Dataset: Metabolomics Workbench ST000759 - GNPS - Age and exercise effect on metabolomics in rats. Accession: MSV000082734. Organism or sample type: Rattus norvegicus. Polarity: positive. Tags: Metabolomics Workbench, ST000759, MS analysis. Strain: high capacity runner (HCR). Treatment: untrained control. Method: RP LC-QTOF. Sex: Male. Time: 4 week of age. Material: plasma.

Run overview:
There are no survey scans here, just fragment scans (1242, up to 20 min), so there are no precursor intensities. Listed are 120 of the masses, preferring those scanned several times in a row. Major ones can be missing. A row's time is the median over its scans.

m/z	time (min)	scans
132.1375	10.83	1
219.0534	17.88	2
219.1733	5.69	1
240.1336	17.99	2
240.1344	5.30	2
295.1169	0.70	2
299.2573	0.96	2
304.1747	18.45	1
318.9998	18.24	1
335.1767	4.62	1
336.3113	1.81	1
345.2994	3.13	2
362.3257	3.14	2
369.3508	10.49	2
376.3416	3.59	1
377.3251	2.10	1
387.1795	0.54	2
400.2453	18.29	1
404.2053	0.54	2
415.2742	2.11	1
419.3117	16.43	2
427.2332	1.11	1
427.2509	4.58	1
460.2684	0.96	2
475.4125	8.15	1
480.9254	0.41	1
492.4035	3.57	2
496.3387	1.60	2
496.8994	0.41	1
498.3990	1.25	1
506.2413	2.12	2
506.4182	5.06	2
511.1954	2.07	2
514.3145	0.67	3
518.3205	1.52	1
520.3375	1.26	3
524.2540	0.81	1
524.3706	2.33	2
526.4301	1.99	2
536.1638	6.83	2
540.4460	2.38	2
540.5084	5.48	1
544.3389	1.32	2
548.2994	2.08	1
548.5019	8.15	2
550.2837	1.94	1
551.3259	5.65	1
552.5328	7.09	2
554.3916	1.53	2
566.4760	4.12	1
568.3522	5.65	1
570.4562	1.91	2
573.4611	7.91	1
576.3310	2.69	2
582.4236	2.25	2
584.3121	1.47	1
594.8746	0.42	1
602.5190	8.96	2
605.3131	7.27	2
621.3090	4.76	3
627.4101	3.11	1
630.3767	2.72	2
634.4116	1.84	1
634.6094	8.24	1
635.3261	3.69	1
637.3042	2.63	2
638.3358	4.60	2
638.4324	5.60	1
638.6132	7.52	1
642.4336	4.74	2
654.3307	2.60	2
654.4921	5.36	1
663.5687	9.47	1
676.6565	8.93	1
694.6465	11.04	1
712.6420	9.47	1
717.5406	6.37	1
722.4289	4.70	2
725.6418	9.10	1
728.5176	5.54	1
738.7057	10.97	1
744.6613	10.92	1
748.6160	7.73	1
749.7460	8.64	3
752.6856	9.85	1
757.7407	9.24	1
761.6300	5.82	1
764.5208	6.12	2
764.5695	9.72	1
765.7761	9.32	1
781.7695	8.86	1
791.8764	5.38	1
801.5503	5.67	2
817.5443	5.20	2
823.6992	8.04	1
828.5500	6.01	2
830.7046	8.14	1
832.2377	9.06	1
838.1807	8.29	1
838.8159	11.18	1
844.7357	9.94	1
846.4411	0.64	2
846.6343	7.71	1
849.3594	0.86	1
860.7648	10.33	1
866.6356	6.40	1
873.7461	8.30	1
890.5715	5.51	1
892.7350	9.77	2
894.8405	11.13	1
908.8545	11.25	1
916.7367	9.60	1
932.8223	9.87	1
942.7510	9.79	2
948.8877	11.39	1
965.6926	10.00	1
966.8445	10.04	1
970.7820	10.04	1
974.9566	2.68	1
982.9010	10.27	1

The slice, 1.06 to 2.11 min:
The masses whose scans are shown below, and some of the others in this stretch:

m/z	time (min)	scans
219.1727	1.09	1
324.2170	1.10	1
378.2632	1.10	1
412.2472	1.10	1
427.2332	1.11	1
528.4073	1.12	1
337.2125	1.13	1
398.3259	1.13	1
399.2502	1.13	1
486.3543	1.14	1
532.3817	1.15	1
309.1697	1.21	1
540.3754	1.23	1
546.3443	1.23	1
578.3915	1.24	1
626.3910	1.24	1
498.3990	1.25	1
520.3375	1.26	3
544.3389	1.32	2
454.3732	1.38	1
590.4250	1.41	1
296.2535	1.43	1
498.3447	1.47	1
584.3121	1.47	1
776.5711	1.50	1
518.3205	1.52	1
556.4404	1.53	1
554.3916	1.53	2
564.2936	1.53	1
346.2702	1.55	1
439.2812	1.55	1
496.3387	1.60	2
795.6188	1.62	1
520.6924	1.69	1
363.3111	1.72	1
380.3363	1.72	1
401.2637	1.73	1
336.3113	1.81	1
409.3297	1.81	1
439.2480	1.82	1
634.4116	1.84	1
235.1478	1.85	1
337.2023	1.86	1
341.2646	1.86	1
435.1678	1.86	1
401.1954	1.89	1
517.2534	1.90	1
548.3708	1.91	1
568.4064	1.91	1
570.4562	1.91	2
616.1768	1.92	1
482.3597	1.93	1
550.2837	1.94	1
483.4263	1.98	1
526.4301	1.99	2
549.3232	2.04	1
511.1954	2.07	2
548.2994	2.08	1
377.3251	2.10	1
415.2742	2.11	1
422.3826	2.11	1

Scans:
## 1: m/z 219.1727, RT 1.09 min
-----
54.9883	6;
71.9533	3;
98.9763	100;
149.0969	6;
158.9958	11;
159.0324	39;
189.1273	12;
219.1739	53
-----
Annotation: Tentative composition C15H23O+. The call may need more than this one scan. Some main peaks are unassigned, so the spectrum may be mixed.

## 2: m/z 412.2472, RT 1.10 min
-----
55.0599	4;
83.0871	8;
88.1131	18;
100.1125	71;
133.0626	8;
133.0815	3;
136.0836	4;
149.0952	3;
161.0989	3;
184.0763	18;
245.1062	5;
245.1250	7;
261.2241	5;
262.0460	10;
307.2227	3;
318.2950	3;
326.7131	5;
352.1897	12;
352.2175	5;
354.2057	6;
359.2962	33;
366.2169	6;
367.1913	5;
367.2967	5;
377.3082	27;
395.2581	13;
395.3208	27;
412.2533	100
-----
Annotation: Small ions: 100.1125 C6H14N+, 88.1131 C5H14N+.

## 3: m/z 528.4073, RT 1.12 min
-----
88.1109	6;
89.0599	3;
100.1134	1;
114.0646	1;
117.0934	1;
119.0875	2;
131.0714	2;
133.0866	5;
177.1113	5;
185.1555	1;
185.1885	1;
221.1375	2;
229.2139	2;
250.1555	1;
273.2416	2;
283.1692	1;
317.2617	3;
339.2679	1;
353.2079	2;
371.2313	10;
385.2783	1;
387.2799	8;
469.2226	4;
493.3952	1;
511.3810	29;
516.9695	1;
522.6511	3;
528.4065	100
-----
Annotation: Mass differences fit NH3 to 511.3810. Small ions: 133.0866 C6H13O3+, 131.0714 C6H11O3+, 89.0599 C4H9O2+.

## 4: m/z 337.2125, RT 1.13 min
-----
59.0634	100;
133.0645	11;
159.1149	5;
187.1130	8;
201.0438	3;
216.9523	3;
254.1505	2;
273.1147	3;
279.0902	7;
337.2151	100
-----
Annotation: Tentative composition C18H34KO3+. Another ion of the same compound would help confirm this.

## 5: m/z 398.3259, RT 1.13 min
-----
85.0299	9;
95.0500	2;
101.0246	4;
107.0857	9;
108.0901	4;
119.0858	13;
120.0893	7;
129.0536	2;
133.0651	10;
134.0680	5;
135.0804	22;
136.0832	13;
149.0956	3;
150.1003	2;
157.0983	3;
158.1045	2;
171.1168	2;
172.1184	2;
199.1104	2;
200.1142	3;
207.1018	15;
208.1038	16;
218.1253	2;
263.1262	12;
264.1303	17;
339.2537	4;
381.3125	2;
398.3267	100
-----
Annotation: Tentative composition C23H44NO4+.

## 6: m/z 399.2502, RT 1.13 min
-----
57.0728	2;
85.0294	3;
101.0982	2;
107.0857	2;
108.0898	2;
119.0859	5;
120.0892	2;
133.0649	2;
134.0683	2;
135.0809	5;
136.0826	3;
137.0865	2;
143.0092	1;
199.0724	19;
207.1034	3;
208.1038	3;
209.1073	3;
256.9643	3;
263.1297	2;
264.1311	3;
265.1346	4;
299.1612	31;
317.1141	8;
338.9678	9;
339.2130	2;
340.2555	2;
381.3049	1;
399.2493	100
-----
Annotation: [M+H]+ of C18H39O7P; best candidate, uncertain: Tri(butoxyethyl)phosphate, CCCCOCCOP(=O)(OCCOCCCC)OCCOCCCC. Likely class: Organic phosphoric acids and derivatives.
Chance of each structure for C18H39O7P [M+H]+:
- 75% Tri(butoxyethyl)phosphate, CCCCOCCOP(=O)(OCCOCCCC)OCCOCCCC
- 4% tris[1-(2-methylpropoxy)ethyl] phosphate, CC(C)COC(C)OP(=O)(OC(C)OCC(C)C)OC(C)OCC(C)C
- 21% none of these
Assigned peaks:
- 85.0294 C4H5O2+
- 107.0857 C8H11+
- 119.0859 C9H11+
- 133.0649 C9H9O+
- 135.0809 C9H11O+
- 199.0724 C6H16O5P+
- 299.1612 C12H28O6P+ (C6H12O lost)
- 399.2493 C18H40O7P+ (precursor)

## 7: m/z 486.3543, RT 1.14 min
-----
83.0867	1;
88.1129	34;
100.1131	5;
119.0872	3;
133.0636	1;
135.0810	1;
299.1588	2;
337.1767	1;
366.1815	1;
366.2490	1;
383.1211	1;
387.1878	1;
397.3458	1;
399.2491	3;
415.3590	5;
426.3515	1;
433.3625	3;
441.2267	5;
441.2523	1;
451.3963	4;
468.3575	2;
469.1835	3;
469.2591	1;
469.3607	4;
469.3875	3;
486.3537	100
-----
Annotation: Small ions: 100.1131 C6H14N+, 88.1129 C5H14N+. Formula candidates: C30H48NO4+ 0.09.

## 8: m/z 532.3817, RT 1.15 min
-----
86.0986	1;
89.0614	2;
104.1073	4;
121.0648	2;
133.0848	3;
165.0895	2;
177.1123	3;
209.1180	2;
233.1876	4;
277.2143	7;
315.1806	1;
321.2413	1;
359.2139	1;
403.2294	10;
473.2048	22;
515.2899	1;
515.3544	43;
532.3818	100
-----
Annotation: Tentative composition C28H54NO8+. A better scan would help confirm this.

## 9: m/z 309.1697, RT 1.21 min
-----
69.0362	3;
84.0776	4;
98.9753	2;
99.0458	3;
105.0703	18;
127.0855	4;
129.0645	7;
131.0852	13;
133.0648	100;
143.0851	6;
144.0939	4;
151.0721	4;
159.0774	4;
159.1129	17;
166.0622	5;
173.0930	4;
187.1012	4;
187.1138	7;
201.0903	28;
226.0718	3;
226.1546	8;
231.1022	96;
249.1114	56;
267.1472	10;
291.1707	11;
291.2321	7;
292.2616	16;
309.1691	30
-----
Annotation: Ion C17H25O5+, likely [M+H]+ of C17H24O5; structure open.
Assigned peaks:
- 105.0703 C8H9+
- 131.0852 C10H11+ (C7H14O5 lost)
- 133.0648 C9H9O+ (C8H16O4 lost)
- 143.0851 C11H11+ (C6H14O5 lost)
- 231.1022 C14H15O3+
- 249.1114 C14H17O4+ (C3H8O lost)
- 309.1691 C17H25O5+ (precursor)

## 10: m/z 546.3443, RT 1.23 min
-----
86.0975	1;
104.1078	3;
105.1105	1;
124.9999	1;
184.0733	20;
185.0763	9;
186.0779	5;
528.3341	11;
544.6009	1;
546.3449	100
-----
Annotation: Tentative composition C28H51NO7P+. The selected precursor is its M+2 isotope peak.

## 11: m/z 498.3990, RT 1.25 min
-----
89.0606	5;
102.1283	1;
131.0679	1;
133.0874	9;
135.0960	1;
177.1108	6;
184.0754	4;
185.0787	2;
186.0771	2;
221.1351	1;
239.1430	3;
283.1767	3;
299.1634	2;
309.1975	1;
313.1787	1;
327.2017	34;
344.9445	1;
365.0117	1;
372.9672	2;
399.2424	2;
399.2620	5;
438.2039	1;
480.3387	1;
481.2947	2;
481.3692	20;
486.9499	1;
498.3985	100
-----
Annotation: Tentative composition C25H56NO8+. A better scan would help confirm this.

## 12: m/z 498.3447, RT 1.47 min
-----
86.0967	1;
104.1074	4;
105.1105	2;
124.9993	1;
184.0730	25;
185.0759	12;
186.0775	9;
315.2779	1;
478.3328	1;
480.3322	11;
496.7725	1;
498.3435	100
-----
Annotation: The ion is C24H51NO7P+. The selected precursor is its M+2 isotope peak.

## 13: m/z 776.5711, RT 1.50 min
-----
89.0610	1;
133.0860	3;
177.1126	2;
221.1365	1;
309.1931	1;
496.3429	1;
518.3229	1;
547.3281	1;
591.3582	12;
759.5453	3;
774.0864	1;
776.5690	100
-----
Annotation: Ion C38H82NO14+, likely [M+NH4]+ of C38H78O14; structure open. Likely class: Organooxygen compounds.
Chance of each structure for C38H78O14 [M+NH4]+:
- 21% CCCCCCCCCCCCOCCOCCOCCOCCOCCOCCOCCOCCOCCOCCOCCOCCOCCO
- 79% none of these
Assigned peaks:
- 133.0860 C6H13O3+
- 177.1126 C8H17O4+
- 591.3582 C26H55O14+ (C12H27N lost)
- 759.5453 C38H79O14+ (NH3 lost)
- 776.5690 C38H82NO14+ (precursor)

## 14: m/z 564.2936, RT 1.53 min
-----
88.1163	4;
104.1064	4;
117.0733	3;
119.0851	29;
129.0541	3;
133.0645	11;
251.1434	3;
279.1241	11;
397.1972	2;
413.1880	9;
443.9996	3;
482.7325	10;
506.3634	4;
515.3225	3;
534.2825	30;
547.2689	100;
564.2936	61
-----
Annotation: Tentative composition C33H42NO7+.
Assigned peaks:
- 119.0851 C9H11+
- 133.0645 C9H9O+
- 279.1241 C15H19O5+
- 534.2825 C32H40NO6+ (CH2O lost)
- 547.2689 C33H39O7+ (NH3 lost)
- 564.2936 C33H42NO7+ (precursor)

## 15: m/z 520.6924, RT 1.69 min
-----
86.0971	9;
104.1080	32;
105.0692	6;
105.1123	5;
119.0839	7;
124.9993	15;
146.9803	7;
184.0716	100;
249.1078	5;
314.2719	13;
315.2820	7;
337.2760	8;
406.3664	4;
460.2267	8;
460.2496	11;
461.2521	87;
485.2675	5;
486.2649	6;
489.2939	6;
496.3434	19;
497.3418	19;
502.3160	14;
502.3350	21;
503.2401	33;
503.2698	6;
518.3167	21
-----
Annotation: Small ions: 105.0692 C8H9+, 104.1080 C5H14NO+, 86.0971 C5H12N+.

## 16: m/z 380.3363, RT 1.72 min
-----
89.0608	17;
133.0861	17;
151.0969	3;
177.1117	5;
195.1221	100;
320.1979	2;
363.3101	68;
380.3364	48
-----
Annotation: Likely 3,6,9,12-Tetraoxatetracosan-1-ol, CCCCCCCCCCCCOCCOCCOCCOCCO or a close isomer (C20H42O5, [M+NH4]+). Likely class: Organooxygen compounds.
Assigned peaks:
- 195.1221 C8H19O5+ (C12H27N lost)
- 363.3101 C20H43O5+ (NH3 lost)
- 380.3364 C20H46NO5+ (precursor)

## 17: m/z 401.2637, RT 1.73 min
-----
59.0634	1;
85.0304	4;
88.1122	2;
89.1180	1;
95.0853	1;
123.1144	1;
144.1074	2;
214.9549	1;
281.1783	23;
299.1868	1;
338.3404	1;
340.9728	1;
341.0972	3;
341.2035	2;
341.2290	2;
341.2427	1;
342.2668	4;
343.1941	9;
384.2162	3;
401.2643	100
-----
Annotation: Comes out with scan 16, and the two masses fit one molecule, C20H42O5, as [M+NH4]+ there and [M+K]+ here. So this ion is probably C20H42KO5+.

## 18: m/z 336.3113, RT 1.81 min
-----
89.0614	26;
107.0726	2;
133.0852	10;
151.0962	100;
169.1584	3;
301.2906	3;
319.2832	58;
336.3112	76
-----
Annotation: Likely Triethylene Glycol Monododecyl Ether, CCCCCCCCCCCCOCCOCCOCCO or a close isomer (C18H38O4, [M+NH4]+). Likely class: Organooxygen compounds.
Assigned peaks:
- 151.0962 C6H15O4+ (C12H27N lost)
- 319.2832 C18H39O4+ (NH3 lost)
- 336.3112 C18H42NO4+ (precursor)

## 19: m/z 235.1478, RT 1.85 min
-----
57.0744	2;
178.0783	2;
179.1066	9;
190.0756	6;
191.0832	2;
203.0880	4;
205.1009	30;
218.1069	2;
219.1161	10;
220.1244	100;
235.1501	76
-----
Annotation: Tentative composition C18H19+.
Assigned peaks:
- 205.1009 C16H13+ (C2H6 lost)
- 219.1161 C17H15+ (CH4 lost)
- 220.1244 C17H16+•
- 235.1501 C18H19+ (precursor)

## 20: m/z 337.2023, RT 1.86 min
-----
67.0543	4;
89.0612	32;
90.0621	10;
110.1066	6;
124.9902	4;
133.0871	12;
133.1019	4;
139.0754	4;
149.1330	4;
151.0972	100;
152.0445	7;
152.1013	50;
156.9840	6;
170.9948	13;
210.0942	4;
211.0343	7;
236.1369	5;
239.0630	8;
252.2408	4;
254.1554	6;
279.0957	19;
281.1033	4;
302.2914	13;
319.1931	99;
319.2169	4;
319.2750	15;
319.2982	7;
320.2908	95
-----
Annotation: Mass differences fit H2O to 319.1931. Small ions: 133.0871 C6H13O3+.

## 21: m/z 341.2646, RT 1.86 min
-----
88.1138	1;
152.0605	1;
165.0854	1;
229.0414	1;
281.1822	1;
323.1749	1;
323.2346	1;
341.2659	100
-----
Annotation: Comes out with scan 18, and together they fit one molecule, C18H38O4, as [M+NH4]+ there and [M+Na]+ here. The ion is then C18H38NaO4+.

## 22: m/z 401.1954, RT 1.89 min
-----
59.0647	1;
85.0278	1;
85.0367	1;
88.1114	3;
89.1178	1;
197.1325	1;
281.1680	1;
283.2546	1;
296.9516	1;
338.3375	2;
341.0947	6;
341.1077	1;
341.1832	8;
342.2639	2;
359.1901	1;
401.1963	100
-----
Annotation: Small ions: 88.1114 C5H14N+, 85.0278 C4H5O2+.

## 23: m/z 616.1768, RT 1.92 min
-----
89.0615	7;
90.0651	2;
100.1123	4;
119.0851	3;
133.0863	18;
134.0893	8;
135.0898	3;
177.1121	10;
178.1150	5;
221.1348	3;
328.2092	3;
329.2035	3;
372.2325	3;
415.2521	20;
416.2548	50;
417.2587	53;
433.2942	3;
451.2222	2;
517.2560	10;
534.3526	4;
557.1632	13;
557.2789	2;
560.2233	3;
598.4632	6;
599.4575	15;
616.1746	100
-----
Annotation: Small ions: 133.0863 C6H13O3+, 119.0851 C9H11+, 100.1123 C6H14N+.

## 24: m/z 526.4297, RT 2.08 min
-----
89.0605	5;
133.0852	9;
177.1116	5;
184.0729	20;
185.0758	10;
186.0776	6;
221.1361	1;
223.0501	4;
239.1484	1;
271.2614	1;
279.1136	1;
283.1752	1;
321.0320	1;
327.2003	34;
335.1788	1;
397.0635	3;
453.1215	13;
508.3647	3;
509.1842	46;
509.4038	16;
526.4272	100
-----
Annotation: Mass differences fit NH3 to 509.4038. Small ions: 89.0605 C4H9O2+.

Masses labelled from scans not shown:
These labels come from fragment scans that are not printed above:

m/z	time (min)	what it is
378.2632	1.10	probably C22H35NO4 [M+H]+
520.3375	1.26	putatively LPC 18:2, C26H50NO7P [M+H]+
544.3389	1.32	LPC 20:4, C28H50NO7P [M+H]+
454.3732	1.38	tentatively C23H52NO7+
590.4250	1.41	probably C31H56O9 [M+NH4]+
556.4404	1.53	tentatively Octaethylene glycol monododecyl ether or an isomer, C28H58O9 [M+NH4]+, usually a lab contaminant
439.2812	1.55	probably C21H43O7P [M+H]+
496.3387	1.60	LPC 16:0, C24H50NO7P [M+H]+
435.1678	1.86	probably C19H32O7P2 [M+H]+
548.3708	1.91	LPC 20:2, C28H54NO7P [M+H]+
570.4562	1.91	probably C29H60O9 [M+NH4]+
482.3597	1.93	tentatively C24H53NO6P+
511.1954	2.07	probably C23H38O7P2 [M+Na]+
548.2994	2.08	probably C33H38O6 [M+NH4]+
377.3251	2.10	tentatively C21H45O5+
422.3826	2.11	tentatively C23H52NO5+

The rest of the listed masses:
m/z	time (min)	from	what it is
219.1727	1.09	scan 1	tentatively C15H23O+ (the spectrum may be mixed)
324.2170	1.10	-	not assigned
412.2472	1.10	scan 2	not assigned
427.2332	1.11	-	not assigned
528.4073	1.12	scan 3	not assigned
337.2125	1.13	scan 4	tentatively C18H34KO3+
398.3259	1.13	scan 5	tentatively C23H44NO4+
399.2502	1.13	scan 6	tentatively Tri(butoxyethyl)phosphate, C18H39O7P [M+H]+, usually a lab contaminant
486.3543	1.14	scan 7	not assigned
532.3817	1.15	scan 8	tentatively C28H54NO8+
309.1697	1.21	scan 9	probably C17H24O5 [M+H]+
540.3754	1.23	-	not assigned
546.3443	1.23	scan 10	perhaps an isotope peak of C28H51NO7P+
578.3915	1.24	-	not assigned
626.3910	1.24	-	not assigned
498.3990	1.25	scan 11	tentatively C25H56NO8+
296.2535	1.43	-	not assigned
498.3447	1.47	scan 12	perhaps an isotope peak of C24H51NO7P+
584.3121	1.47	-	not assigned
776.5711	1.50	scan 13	probably C38H78O14 [M+NH4]+
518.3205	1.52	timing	probably [M+Na]+ of the molecule that gives 496.3387 (LPC 16:0)
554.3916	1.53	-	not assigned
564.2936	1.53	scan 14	tentatively C33H42NO7+
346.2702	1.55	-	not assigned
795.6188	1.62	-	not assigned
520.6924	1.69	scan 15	not assigned
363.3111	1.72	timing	probably [M+H]+ of the molecule that gives 380.3363 (likely 3,6,9,12-Tetraoxatetracosan-1-ol or an isomer), usually a lab contaminant
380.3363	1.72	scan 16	likely 3,6,9,12-Tetraoxatetracosan-1-ol or an isomer, C20H42O5 [M+NH4]+, usually a lab contaminant
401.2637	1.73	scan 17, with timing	probably [M+K]+ of the molecule that gives 380.3363 (likely 3,6,9,12-Tetraoxatetracosan-1-ol or an isomer), usually a lab contaminant
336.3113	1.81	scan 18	likely Triethylene Glycol Monododecyl Ether or an isomer, C18H38O4 [M+NH4]+, usually a lab contaminant
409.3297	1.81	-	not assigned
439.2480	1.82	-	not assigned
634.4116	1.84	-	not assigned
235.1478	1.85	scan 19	tentatively C18H19+
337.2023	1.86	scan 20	not assigned
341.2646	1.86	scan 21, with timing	probably [M+Na]+ of the molecule that gives 336.3113 (likely Triethylene Glycol Monododecyl Ether or an isomer), usually a lab contaminant
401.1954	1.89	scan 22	not assigned
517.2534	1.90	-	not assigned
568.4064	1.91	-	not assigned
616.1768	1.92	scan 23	not assigned
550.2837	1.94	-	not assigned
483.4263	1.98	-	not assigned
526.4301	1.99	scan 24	not assigned
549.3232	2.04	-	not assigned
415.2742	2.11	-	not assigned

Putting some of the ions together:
- At 1.60 min, 2 masses probably come from one molecule, LPC 16:0 (C24H50NO7P): 496.3387 [M+H]+ and 518.3205 [M+Na]+.
- At 1.72 min, 3 masses probably come from one molecule, likely 3,6,9,12-Tetraoxatetracosan-1-ol or an isomer (C20H42O5), usually a lab contaminant: 380.3363 [M+NH4]+, 363.3111 [M+H]+ and 401.2637 [M+K]+.
- At 1.81 min, 2 masses probably come from one molecule, likely Triethylene Glycol Monododecyl Ether or an isomer (C18H38O4), usually a lab contaminant: 336.3113 [M+NH4]+ and 341.2646 [M+Na]+.